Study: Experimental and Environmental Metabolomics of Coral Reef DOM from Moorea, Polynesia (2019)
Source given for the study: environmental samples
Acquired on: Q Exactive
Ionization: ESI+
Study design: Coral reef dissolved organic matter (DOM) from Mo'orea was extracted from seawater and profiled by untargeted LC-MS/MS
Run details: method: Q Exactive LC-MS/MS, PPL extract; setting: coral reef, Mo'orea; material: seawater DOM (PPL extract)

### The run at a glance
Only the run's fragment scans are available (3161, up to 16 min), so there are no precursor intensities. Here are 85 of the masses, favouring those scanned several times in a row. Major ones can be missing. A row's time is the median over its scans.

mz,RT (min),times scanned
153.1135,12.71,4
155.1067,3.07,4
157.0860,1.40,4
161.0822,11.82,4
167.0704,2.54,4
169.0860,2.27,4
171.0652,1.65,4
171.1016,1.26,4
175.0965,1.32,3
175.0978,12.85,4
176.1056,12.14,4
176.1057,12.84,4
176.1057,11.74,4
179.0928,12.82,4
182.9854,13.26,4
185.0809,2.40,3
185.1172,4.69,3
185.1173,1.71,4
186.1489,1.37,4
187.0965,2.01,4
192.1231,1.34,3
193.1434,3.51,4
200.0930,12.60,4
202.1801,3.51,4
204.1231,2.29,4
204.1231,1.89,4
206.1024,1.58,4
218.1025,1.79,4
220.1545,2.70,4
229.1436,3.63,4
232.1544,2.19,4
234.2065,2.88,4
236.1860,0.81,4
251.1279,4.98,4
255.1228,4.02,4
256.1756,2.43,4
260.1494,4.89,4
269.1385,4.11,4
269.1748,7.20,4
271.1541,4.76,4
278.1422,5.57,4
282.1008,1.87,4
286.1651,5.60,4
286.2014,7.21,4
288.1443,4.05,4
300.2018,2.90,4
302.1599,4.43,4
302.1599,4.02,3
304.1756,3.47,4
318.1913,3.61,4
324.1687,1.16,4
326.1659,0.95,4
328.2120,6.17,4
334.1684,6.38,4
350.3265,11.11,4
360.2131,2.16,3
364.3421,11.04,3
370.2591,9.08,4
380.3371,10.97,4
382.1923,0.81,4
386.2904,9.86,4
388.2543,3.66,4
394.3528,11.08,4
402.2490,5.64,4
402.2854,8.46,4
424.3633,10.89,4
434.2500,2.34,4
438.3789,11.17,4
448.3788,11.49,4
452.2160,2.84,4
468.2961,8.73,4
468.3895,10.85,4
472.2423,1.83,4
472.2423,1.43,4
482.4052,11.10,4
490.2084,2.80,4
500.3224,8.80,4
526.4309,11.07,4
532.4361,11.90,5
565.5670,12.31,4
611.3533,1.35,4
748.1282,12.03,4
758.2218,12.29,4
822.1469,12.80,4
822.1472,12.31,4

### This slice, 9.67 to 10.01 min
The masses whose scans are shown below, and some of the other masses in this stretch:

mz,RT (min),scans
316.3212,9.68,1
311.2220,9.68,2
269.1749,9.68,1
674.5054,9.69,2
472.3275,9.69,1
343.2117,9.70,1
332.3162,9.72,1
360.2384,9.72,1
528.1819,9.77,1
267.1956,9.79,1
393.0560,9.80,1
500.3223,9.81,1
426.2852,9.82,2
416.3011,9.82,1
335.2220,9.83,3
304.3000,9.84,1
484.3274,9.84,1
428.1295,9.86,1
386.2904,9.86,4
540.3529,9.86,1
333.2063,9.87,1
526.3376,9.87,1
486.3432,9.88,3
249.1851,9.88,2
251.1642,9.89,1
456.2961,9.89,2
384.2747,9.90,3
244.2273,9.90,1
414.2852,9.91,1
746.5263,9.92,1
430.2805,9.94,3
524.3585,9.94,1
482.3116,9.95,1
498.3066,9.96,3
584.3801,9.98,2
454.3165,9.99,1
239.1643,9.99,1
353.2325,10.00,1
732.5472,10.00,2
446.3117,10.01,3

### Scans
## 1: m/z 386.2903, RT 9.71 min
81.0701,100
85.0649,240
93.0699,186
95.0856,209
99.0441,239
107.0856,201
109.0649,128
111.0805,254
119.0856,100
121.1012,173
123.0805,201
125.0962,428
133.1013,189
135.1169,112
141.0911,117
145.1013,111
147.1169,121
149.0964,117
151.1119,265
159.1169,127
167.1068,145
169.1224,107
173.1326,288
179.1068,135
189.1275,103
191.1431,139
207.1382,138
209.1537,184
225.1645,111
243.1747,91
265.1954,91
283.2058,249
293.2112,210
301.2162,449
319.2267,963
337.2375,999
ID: C21H40NO5+; most likely C21H36O5 as [M+NH4]+. No structure assigned.
Peak assignments: m/z 81.0701 C6H9+; m/z 85.0649 C5H9O+; m/z 93.0699 C7H9+; m/z 95.0856 C7H11+; m/z 99.0441 C5H7O2+; m/z 107.0856 C8H11+; m/z 109.0649 C7H9O+; m/z 111.0805 C7H11O+; m/z 119.0856 C9H11+; m/z 125.0962 C8H13O+; m/z 135.1169 C10H15+; m/z 141.0911 C8H13O2+; m/z 147.1169 C11H15+; m/z 151.1119 C10H15O+; m/z 159.1169 C12H15+; m/z 167.1068 C10H15O2+; m/z 169.1224 C10H17O2+; m/z 173.1326 C13H17+; m/z 179.1068 C11H15O2+; m/z 189.1275 C13H17O+; m/z 191.1431 C13H19O+; m/z 207.1382 C13H19O2+; m/z 209.1537 C13H21O2+; m/z 283.2058 C20H27O+; m/z 293.2112 C18H29O3+; m/z 301.2162 C20H29O2+; m/z 319.2267 C20H31O3+; m/z 337.2375 C20H33O4+

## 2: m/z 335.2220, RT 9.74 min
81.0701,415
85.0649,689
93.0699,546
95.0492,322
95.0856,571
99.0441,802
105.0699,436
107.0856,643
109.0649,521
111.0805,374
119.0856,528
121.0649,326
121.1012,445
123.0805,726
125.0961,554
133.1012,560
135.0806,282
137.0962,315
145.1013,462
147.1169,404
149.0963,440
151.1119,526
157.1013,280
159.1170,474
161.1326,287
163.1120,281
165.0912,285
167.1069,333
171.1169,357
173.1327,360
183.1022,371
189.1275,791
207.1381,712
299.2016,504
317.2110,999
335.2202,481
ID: The ion is C20H31O4+.
Peak assignments: m/z 81.0701 C6H9+; m/z 85.0649 C5H9O+; m/z 93.0699 C7H9+; m/z 95.0492 C6H7O+; m/z 95.0856 C7H11+; m/z 99.0441 C5H7O2+; m/z 105.0699 C8H9+; m/z 107.0856 C8H11+; m/z 109.0649 C7H9O+; m/z 111.0805 C7H11O+; m/z 119.0856 C9H11+; m/z 121.0649 C8H9O+; m/z 125.0961 C8H13O+; m/z 137.0962 C9H13O+; m/z 147.1169 C11H15+; m/z 151.1119 C10H15O+; m/z 157.1013 C12H13+; m/z 159.1170 C12H15+; m/z 161.1326 C12H17+; m/z 163.1120 C11H15O+; m/z 165.0912 C10H13O2+; m/z 167.1069 C10H15O2+; m/z 171.1169 C13H15+; m/z 173.1327 C13H17+; m/z 183.1022 C10H15O3+; m/z 189.1275 C13H17O+; m/z 207.1381 C13H19O2+; m/z 299.2016 C20H27O2+ loss of 2 H2O; m/z 317.2110 C20H29O3+ loss of H2O; m/z 335.2202 C20H31O4+ (precursor)

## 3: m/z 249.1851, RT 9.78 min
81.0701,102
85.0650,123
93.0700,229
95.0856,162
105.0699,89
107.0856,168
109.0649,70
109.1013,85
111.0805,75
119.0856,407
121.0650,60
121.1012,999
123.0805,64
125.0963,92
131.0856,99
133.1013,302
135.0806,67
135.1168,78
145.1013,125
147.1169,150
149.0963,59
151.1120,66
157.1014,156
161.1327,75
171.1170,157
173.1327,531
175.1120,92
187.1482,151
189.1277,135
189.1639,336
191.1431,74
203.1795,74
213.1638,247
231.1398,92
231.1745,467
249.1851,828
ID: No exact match. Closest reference: 5-hydroxyculmorin, CC1(C)C(O)CCC2(C)C3C(O)CC2(C)C(O)C31 ([M+H-H2O]+ 237.1849), shifted by +12.0000 (+C). That gives C16H25O2+. The link is tentative.
Peak assignments: m/z 81.0701 C6H9+; m/z 85.0650 C5H9O+; m/z 93.0700 C7H9+; m/z 95.0856 C7H11+; m/z 105.0699 C8H9+; m/z 107.0856 C8H11+; m/z 109.0649 C7H9O+; m/z 109.1013 C8H13+; m/z 111.0805 C7H11O+; m/z 119.0856 C9H11+; m/z 121.0650 C8H9O+; m/z 125.0963 C8H13O+; m/z 131.0856 C10H11+; m/z 135.1168 C10H15+; m/z 147.1169 C11H15+; m/z 161.1327 C12H17+ loss of C4H8O2; m/z 171.1170 C13H15+; m/z 173.1327 C13H17+ loss of C3H8O2; m/z 175.1120 C12H15O+ loss of C4H10O; m/z 187.1482 C14H19+ loss of C2H6O2; m/z 189.1277 C13H17O+ loss of C3H8O; m/z 189.1639 C14H21+ loss of C2H4O2; m/z 203.1795 C15H23+ loss of CH2O2; m/z 213.1638 C16H21+ loss of 2 H2O; m/z 231.1745 C16H23O+ loss of H2O; m/z 249.1851 C16H25O2+ (precursor)

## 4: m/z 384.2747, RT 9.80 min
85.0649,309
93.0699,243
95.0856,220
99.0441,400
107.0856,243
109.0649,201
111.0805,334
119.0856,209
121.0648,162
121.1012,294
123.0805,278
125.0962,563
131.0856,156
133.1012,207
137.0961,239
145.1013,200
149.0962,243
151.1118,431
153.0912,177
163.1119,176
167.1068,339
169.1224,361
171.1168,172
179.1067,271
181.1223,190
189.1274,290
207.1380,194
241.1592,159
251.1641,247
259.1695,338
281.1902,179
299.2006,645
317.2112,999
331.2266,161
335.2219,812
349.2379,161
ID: C21H38NO5+; most likely C21H34O5 as [M+NH4]+. No structure assigned.
Peak assignments: m/z 85.0649 C5H9O+; m/z 93.0699 C7H9+; m/z 95.0856 C7H11+; m/z 99.0441 C5H7O2+; m/z 107.0856 C8H11+; m/z 109.0649 C7H9O+; m/z 111.0805 C7H11O+; m/z 119.0856 C9H11+; m/z 121.0648 C8H9O+; m/z 125.0962 C8H13O+; m/z 131.0856 C10H11+; m/z 137.0961 C9H13O+; m/z 151.1118 C10H15O+; m/z 153.0912 C9H13O2+; m/z 163.1119 C11H15O+; m/z 167.1068 C10H15O2+; m/z 169.1224 C10H17O2+; m/z 171.1168 C13H15+; m/z 179.1067 C11H15O2+; m/z 181.1223 C11H17O2+; m/z 189.1274 C13H17O+; m/z 207.1380 C13H19O2+; m/z 251.1641 C15H23O3+; m/z 281.1902 C20H25O+; m/z 299.2006 C20H27O2+; m/z 317.2112 C20H29O3+; m/z 331.2266 C21H31O3+ loss of 2 H2O + NH3; m/z 335.2219 C20H31O4+; m/z 349.2379 C21H33O4+ loss of H2O + NH3

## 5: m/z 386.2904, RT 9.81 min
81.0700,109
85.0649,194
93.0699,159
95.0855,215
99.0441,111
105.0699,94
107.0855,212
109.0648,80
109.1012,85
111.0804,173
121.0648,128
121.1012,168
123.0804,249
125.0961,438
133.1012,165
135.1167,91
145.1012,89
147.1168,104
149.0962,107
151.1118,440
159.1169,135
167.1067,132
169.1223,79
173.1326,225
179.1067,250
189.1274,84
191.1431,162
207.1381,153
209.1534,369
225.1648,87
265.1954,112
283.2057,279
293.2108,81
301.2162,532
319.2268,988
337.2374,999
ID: The ion is C21H40NO5+.
Peak assignments: m/z 81.0700 C6H9+; m/z 85.0649 C5H9O+; m/z 93.0699 C7H9+; m/z 95.0855 C7H11+; m/z 99.0441 C5H7O2+; m/z 105.0699 C8H9+; m/z 107.0855 C8H11+; m/z 109.0648 C7H9O+; m/z 109.1012 C8H13+; m/z 111.0804 C7H11O+; m/z 121.0648 C8H9O+; m/z 125.0961 C8H13O+; m/z 135.1167 C10H15+; m/z 147.1168 C11H15+; m/z 151.1118 C10H15O+; m/z 159.1169 C12H15+; m/z 167.1067 C10H15O2+; m/z 169.1223 C10H17O2+; m/z 173.1326 C13H17+; m/z 179.1067 C11H15O2+; m/z 189.1274 C13H17O+; m/z 191.1431 C13H19O+; m/z 207.1381 C13H19O2+; m/z 209.1534 C13H21O2+; m/z 283.2057 C20H27O+; m/z 293.2108 C18H29O3+; m/z 301.2162 C20H29O2+; m/z 319.2268 C20H31O3+; m/z 337.2374 C20H33O4+

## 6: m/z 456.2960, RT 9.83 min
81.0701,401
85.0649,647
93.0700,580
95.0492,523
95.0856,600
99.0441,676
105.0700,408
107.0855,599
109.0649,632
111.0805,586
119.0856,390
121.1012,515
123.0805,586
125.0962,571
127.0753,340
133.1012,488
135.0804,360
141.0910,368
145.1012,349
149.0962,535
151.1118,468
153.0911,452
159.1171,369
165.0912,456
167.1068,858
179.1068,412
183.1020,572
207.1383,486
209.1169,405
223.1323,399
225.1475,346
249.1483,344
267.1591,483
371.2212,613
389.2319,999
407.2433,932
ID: C24H42NO7+; most likely C24H38O7 as [M+NH4]+. No structure assigned.
Peak assignments: m/z 81.0701 C6H9+; m/z 85.0649 C5H9O+; m/z 93.0700 C7H9+; m/z 95.0492 C6H7O+; m/z 95.0856 C7H11+; m/z 99.0441 C5H7O2+; m/z 105.0700 C8H9+; m/z 107.0855 C8H11+; m/z 109.0649 C7H9O+; m/z 111.0805 C7H11O+; m/z 119.0856 C9H11+; m/z 125.0962 C8H13O+; m/z 127.0753 C7H11O2+; m/z 141.0910 C8H13O2+; m/z 151.1118 C10H15O+; m/z 153.0911 C9H13O2+; m/z 159.1171 C12H15+; m/z 165.0912 C10H13O2+; m/z 167.1068 C10H15O2+; m/z 179.1068 C11H15O2+; m/z 183.1020 C10H15O3+; m/z 207.1383 C13H19O2+; m/z 209.1169 C12H17O3+; m/z 223.1323 C13H19O3+; m/z 249.1483 C15H21O3+; m/z 267.1591 C15H23O4+; m/z 371.2212 C23H31O4+; m/z 389.2319 C23H33O5+; m/z 407.2433 C23H35O6+

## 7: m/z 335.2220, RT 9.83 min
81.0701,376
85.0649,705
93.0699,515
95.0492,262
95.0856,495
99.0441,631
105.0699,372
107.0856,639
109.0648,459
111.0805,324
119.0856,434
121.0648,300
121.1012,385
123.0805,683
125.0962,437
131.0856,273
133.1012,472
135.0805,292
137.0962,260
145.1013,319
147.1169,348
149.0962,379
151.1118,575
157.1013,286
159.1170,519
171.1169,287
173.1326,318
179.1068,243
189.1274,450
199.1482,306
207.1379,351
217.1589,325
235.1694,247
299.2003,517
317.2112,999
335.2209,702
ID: The ion is C20H31O4+.
Peak assignments: m/z 81.0701 C6H9+; m/z 85.0649 C5H9O+; m/z 93.0699 C7H9+; m/z 95.0492 C6H7O+; m/z 95.0856 C7H11+; m/z 99.0441 C5H7O2+; m/z 105.0699 C8H9+; m/z 107.0856 C8H11+; m/z 109.0648 C7H9O+; m/z 111.0805 C7H11O+; m/z 119.0856 C9H11+; m/z 121.0648 C8H9O+; m/z 125.0962 C8H13O+; m/z 131.0856 C10H11+; m/z 137.0962 C9H13O+; m/z 147.1169 C11H15+; m/z 151.1118 C10H15O+; m/z 157.1013 C12H13+; m/z 159.1170 C12H15+; m/z 171.1169 C13H15+; m/z 173.1326 C13H17+; m/z 179.1068 C11H15O2+; m/z 189.1274 C13H17O+; m/z 199.1482 C15H19+; m/z 207.1379 C13H19O2+; m/z 217.1589 C15H21O+; m/z 235.1694 C15H23O2+; m/z 299.2003 C20H27O2+ loss of 2 H2O; m/z 317.2112 C20H29O3+ loss of H2O; m/z 335.2209 C20H31O4+ (precursor)

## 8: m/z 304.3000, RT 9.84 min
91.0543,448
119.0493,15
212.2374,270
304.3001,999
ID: The ion is C21H38N+.
Peak assignments: m/z 91.0543 C7H7+; m/z 212.2374 C14H30N+ loss of C7H8; m/z 304.3001 C21H38N+ (precursor)

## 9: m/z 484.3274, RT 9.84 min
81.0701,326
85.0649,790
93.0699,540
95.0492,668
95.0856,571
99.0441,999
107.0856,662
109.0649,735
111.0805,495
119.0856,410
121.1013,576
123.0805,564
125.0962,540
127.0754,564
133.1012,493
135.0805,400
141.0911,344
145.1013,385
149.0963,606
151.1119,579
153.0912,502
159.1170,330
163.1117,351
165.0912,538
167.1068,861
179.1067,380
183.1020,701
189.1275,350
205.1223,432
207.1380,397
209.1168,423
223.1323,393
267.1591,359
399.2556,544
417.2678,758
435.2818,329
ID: C26H46NO7+; most likely C26H42O7 as [M+NH4]+. No structure assigned.
Peak assignments: m/z 81.0701 C6H9+; m/z 85.0649 C5H9O+; m/z 93.0699 C7H9+; m/z 95.0492 C6H7O+; m/z 95.0856 C7H11+; m/z 99.0441 C5H7O2+; m/z 107.0856 C8H11+; m/z 109.0649 C7H9O+; m/z 111.0805 C7H11O+; m/z 119.0856 C9H11+; m/z 125.0962 C8H13O+; m/z 127.0754 C7H11O2+; m/z 141.0911 C8H13O2+; m/z 151.1119 C10H15O+; m/z 153.0912 C9H13O2+; m/z 159.1170 C12H15+; m/z 163.1117 C11H15O+; m/z 165.0912 C10H13O2+; m/z 167.1068 C10H15O2+; m/z 179.1067 C11H15O2+; m/z 183.1020 C10H15O3+; m/z 189.1275 C13H17O+; m/z 205.1223 C13H17O2+; m/z 207.1380 C13H19O2+; m/z 209.1168 C12H17O3+; m/z 223.1323 C13H19O3+; m/z 267.1591 C15H23O4+

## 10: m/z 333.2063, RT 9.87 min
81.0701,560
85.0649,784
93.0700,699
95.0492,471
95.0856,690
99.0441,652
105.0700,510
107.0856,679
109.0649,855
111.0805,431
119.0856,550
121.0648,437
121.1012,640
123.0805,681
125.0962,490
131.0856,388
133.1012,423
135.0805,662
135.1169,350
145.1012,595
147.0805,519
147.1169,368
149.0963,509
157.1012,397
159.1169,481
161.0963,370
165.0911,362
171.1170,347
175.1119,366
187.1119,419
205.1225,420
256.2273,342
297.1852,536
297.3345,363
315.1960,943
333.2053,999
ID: The ion is C20H29O4+.
Peak assignments: m/z 81.0701 C6H9+; m/z 85.0649 C5H9O+; m/z 93.0700 C7H9+; m/z 95.0492 C6H7O+; m/z 95.0856 C7H11+; m/z 99.0441 C5H7O2+; m/z 105.0700 C8H9+; m/z 107.0856 C8H11+; m/z 109.0649 C7H9O+; m/z 111.0805 C7H11O+; m/z 119.0856 C9H11+; m/z 121.0648 C8H9O+; m/z 125.0962 C8H13O+; m/z 131.0856 C10H11+; m/z 135.1169 C10H15+; m/z 147.0805 C10H11O+; m/z 147.1169 C11H15+; m/z 157.1012 C12H13+; m/z 159.1169 C12H15+; m/z 161.0963 C11H13O+; m/z 165.0911 C10H13O2+; m/z 171.1170 C13H15+; m/z 175.1119 C12H15O+; m/z 187.1119 C13H15O+; m/z 205.1225 C13H17O2+; m/z 297.1852 C20H25O2+ loss of 2 H2O; m/z 315.1960 C20H27O3+ loss of H2O; m/z 333.2053 C20H29O4+ (precursor)

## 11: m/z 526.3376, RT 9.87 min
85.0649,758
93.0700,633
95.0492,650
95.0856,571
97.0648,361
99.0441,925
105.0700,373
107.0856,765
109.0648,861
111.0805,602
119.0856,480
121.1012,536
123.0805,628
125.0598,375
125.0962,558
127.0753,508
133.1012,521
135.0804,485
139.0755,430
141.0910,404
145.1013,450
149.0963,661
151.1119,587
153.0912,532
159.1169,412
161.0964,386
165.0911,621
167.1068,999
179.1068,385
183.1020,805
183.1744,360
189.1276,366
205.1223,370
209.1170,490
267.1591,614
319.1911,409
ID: C28H48NO8+; most likely C28H44O8 as [M+NH4]+. No structure assigned.
Peak assignments: m/z 85.0649 C5H9O+; m/z 93.0700 C7H9+; m/z 95.0492 C6H7O+; m/z 95.0856 C7H11+; m/z 97.0648 C6H9O+; m/z 99.0441 C5H7O2+; m/z 105.0700 C8H9+; m/z 107.0856 C8H11+; m/z 109.0648 C7H9O+; m/z 111.0805 C7H11O+; m/z 119.0856 C9H11+; m/z 125.0598 C7H9O2+; m/z 125.0962 C8H13O+; m/z 127.0753 C7H11O2+; m/z 139.0755 C8H11O2+; m/z 141.0910 C8H13O2+; m/z 151.1119 C10H15O+; m/z 153.0912 C9H13O2+; m/z 159.1169 C12H15+; m/z 161.0964 C11H13O+; m/z 165.0911 C10H13O2+; m/z 167.1068 C10H15O2+; m/z 179.1068 C11H15O2+; m/z 183.1020 C10H15O3+; m/z 183.1744 C12H23O+; m/z 189.1276 C13H17O+; m/z 205.1223 C13H17O2+; m/z 209.1170 C12H17O3+; m/z 267.1591 C15H23O4+; m/z 319.1911 C19H27O4+

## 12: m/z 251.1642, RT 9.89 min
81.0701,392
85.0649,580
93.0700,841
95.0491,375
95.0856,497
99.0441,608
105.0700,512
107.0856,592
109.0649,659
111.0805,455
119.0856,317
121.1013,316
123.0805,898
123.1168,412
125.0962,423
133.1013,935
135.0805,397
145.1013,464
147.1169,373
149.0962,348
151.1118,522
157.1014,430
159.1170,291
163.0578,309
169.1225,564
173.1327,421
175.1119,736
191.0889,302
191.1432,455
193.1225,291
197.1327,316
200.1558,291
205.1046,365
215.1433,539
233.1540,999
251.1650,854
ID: The ion is C15H23O3+.
Peak assignments: m/z 81.0701 C6H9+; m/z 85.0649 C5H9O+; m/z 93.0700 C7H9+; m/z 95.0491 C6H7O+; m/z 95.0856 C7H11+; m/z 99.0441 C5H7O2+; m/z 105.0700 C8H9+; m/z 107.0856 C8H11+; m/z 109.0649 C7H9O+; m/z 111.0805 C7H11O+; m/z 119.0856 C9H11+; m/z 123.1168 C9H15+; m/z 125.0962 C8H13O+; m/z 147.1169 C11H15+; m/z 151.1118 C10H15O+; m/z 157.1014 C12H13+; m/z 159.1170 C12H15+ loss of C3H8O3; m/z 169.1225 C10H17O2+ loss of C5H6O; m/z 173.1327 C13H17+ loss of C2H6O3; m/z 175.1119 C12H15O+ loss of C3H8O2; m/z 191.1432 C13H19O+ loss of C2H4O2; m/z 193.1225 C12H17O2+ loss of C3H6O; m/z 197.1327 C15H17+ loss of 3 H2O; m/z 215.1433 C15H19O+ loss of 2 H2O; m/z 233.1540 C15H21O2+ loss of H2O; m/z 251.1650 C15H23O3+ (precursor)

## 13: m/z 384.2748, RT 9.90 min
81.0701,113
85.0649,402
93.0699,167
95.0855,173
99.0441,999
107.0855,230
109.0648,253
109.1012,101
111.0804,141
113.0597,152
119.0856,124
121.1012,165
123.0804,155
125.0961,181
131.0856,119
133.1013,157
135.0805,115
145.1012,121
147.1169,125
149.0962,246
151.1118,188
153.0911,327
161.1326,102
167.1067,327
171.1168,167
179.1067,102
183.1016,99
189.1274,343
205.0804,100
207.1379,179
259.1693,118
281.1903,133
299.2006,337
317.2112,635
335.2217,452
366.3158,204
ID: C21H38NO5+; most likely C21H34O5 as [M+NH4]+. No structure assigned.
Peak assignments: m/z 81.0701 C6H9+; m/z 85.0649 C5H9O+; m/z 93.0699 C7H9+; m/z 95.0855 C7H11+; m/z 99.0441 C5H7O2+; m/z 107.0855 C8H11+; m/z 109.0648 C7H9O+; m/z 109.1012 C8H13+; m/z 111.0804 C7H11O+; m/z 113.0597 C6H9O2+; m/z 119.0856 C9H11+; m/z 125.0961 C8H13O+; m/z 131.0856 C10H11+; m/z 147.1169 C11H15+; m/z 151.1118 C10H15O+; m/z 153.0911 C9H13O2+; m/z 161.1326 C12H17+; m/z 167.1067 C10H15O2+; m/z 171.1168 C13H15+; m/z 179.1067 C11H15O2+; m/z 183.1016 C10H15O3+; m/z 189.1274 C13H17O+; m/z 207.1379 C13H19O2+; m/z 281.1903 C20H25O+; m/z 299.2006 C20H27O2+; m/z 317.2112 C20H29O3+; m/z 335.2217 C20H31O4+

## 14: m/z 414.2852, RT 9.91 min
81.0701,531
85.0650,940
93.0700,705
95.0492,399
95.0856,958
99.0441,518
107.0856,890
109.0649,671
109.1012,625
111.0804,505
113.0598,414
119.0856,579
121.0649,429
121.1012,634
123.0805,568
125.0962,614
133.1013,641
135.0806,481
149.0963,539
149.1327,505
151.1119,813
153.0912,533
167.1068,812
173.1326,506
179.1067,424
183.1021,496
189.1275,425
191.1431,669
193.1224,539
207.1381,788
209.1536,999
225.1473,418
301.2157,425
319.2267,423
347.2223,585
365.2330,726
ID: The ion is C22H40NO6+.
Peak assignments: m/z 81.0701 C6H9+; m/z 85.0650 C5H9O+; m/z 93.0700 C7H9+; m/z 95.0492 C6H7O+; m/z 95.0856 C7H11+; m/z 99.0441 C5H7O2+; m/z 107.0856 C8H11+; m/z 109.0649 C7H9O+; m/z 109.1012 C8H13+; m/z 111.0804 C7H11O+; m/z 113.0598 C6H9O2+; m/z 119.0856 C9H11+; m/z 121.0649 C8H9O+; m/z 125.0962 C8H13O+; m/z 149.1327 C11H17+; m/z 151.1119 C10H15O+; m/z 153.0912 C9H13O2+; m/z 167.1068 C10H15O2+; m/z 173.1326 C13H17+; m/z 179.1067 C11H15O2+; m/z 183.1021 C10H15O3+; m/z 189.1275 C13H17O+; m/z 191.1431 C13H19O+; m/z 193.1224 C12H17O2+; m/z 207.1381 C13H19O2+; m/z 209.1536 C13H21O2+; m/z 301.2157 C20H29O2+; m/z 319.2267 C20H31O3+; m/z 347.2223 C21H31O4+; m/z 365.2330 C21H33O5+

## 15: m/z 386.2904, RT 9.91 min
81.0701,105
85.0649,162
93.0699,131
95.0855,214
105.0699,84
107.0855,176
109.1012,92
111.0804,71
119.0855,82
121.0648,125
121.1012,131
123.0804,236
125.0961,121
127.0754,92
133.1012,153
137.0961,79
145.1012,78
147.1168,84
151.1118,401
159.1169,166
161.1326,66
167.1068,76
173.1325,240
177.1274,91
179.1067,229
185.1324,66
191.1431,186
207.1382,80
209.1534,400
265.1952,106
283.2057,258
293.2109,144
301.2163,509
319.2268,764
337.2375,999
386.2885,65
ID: The ion is C21H40NO5+.
Peak assignments: m/z 81.0701 C6H9+; m/z 85.0649 C5H9O+; m/z 93.0699 C7H9+; m/z 95.0855 C7H11+; m/z 105.0699 C8H9+; m/z 107.0855 C8H11+; m/z 109.1012 C8H13+; m/z 111.0804 C7H11O+; m/z 119.0855 C9H11+; m/z 121.0648 C8H9O+; m/z 125.0961 C8H13O+; m/z 127.0754 C7H11O2+; m/z 137.0961 C9H13O+; m/z 147.1168 C11H15+; m/z 151.1118 C10H15O+; m/z 159.1169 C12H15+; m/z 161.1326 C12H17+; m/z 167.1068 C10H15O2+; m/z 173.1325 C13H17+; m/z 177.1274 C12H17O+; m/z 179.1067 C11H15O2+; m/z 185.1324 C14H17+; m/z 191.1431 C13H19O+; m/z 207.1382 C13H19O2+; m/z 209.1534 C13H21O2+; m/z 283.2057 C20H27O+; m/z 293.2109 C18H29O3+; m/z 301.2163 C20H29O2+; m/z 319.2268 C20H31O3+; m/z 337.2375 C20H33O4+; m/z 386.2885 C21H40NO5+ (precursor)

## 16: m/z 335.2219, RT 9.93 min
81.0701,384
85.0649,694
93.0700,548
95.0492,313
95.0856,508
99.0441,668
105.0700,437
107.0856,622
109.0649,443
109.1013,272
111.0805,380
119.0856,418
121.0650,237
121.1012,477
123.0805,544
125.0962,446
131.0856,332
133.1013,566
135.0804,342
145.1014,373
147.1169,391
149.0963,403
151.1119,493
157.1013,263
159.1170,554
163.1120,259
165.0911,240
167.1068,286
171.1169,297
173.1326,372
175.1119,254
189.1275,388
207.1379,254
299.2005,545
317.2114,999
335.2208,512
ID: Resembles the [M+H-2H2O]+ spectrum of FA 18:2;O3 (m/z 293.2111); the precursor differs by +C2H2O. That gives C20H31O4+. The link is tentative.
Peak assignments: m/z 81.0701 C6H9+; m/z 93.0700 C7H9+; m/z 95.0492 C6H7O+; m/z 95.0856 C7H11+; m/z 105.0700 C8H9+; m/z 107.0856 C8H11+; m/z 109.0649 C7H9O+; m/z 109.1013 C8H13+; m/z 111.0805 C7H11O+; m/z 119.0856 C9H11+; m/z 121.0650 C8H9O+; m/z 125.0962 C8H13O+; m/z 131.0856 C10H11+; m/z 147.1169 C11H15+; m/z 151.1119 C10H15O+; m/z 159.1170 C12H15+; m/z 163.1120 C11H15O+; m/z 165.0911 C10H13O2+; m/z 167.1068 C10H15O2+; m/z 171.1169 C13H15+; m/z 173.1326 C13H17+; m/z 175.1119 C12H15O+; m/z 189.1275 C13H17O+; m/z 299.2005 C20H27O2+ loss of 2 H2O; m/z 317.2114 C20H29O3+ loss of H2O; m/z 335.2208 C20H31O4+ (precursor)

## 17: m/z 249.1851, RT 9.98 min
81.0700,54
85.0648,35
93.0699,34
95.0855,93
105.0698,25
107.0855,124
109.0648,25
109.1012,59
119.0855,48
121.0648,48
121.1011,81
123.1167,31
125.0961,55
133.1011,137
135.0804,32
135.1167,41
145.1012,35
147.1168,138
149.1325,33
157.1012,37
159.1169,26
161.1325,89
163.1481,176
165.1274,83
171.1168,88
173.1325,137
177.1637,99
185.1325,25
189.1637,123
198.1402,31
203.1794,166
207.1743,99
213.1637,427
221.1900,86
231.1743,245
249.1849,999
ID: The ion is C16H25O2+.
Peak assignments: m/z 81.0700 C6H9+; m/z 85.0648 C5H9O+; m/z 93.0699 C7H9+; m/z 95.0855 C7H11+; m/z 105.0698 C8H9+; m/z 107.0855 C8H11+; m/z 109.0648 C7H9O+; m/z 109.1012 C8H13+; m/z 119.0855 C9H11+; m/z 121.0648 C8H9O+; m/z 123.1167 C9H15+; m/z 125.0961 C8H13O+; m/z 135.1167 C10H15+; m/z 147.1168 C11H15+; m/z 149.1325 C11H17+; m/z 159.1169 C12H15+ loss of C4H10O2; m/z 161.1325 C12H17+ loss of C4H8O2; m/z 163.1481 C12H19+ loss of C4H6O2; m/z 165.1274 C11H17O+ loss of C5H8O; m/z 171.1168 C13H15+; m/z 173.1325 C13H17+ loss of C3H8O2; m/z 177.1637 C13H21+ loss of C3H4O2; m/z 185.1325 C14H17+; m/z 189.1637 C14H21+ loss of C2H4O2; m/z 203.1794 C15H23+ loss of CH2O2; m/z 207.1743 C14H23O+ loss of C2H2O; m/z 213.1637 C16H21+ loss of 2 H2O; m/z 221.1900 C15H25O+ loss of CO; m/z 231.1743 C16H23O+ loss of H2O; m/z 249.1849 C16H25O2+ (precursor)

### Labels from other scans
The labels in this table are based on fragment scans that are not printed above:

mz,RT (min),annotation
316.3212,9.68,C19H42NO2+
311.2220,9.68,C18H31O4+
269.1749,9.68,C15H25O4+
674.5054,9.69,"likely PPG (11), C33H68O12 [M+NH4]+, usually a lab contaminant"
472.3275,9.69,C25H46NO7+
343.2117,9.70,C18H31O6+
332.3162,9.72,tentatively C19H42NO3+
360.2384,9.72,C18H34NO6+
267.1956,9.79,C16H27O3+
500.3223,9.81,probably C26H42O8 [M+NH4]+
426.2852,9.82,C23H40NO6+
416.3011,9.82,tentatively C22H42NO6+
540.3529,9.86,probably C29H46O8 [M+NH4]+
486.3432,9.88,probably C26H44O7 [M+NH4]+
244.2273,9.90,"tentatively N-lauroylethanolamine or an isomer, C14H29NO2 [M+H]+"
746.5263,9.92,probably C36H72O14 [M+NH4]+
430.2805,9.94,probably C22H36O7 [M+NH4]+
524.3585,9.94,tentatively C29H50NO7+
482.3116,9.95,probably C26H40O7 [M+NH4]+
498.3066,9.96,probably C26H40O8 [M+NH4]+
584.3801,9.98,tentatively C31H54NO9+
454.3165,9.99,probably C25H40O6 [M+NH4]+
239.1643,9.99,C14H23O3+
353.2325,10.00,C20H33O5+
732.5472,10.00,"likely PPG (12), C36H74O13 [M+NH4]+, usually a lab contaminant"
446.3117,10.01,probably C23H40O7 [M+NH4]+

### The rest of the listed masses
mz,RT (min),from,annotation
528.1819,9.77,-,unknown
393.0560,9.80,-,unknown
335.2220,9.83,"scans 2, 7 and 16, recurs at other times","C20H31O4+ (perhaps background, or a peak's tail)"
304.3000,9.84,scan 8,C21H38N+
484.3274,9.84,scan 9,probably C26H42O7 [M+NH4]+
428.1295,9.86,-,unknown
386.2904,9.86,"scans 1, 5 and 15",probably C21H36O5 [M+NH4]+
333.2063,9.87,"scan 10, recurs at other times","C20H29O4+ (perhaps background, or a peak's tail)"
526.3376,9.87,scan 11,probably C28H44O8 [M+NH4]+
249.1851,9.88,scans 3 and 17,C16H25O2+
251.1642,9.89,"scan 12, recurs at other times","C15H23O3+ (perhaps background, or a peak's tail)"
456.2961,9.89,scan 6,probably C24H38O7 [M+NH4]+
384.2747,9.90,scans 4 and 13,probably C21H34O5 [M+NH4]+
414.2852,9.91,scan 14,C22H40NO6+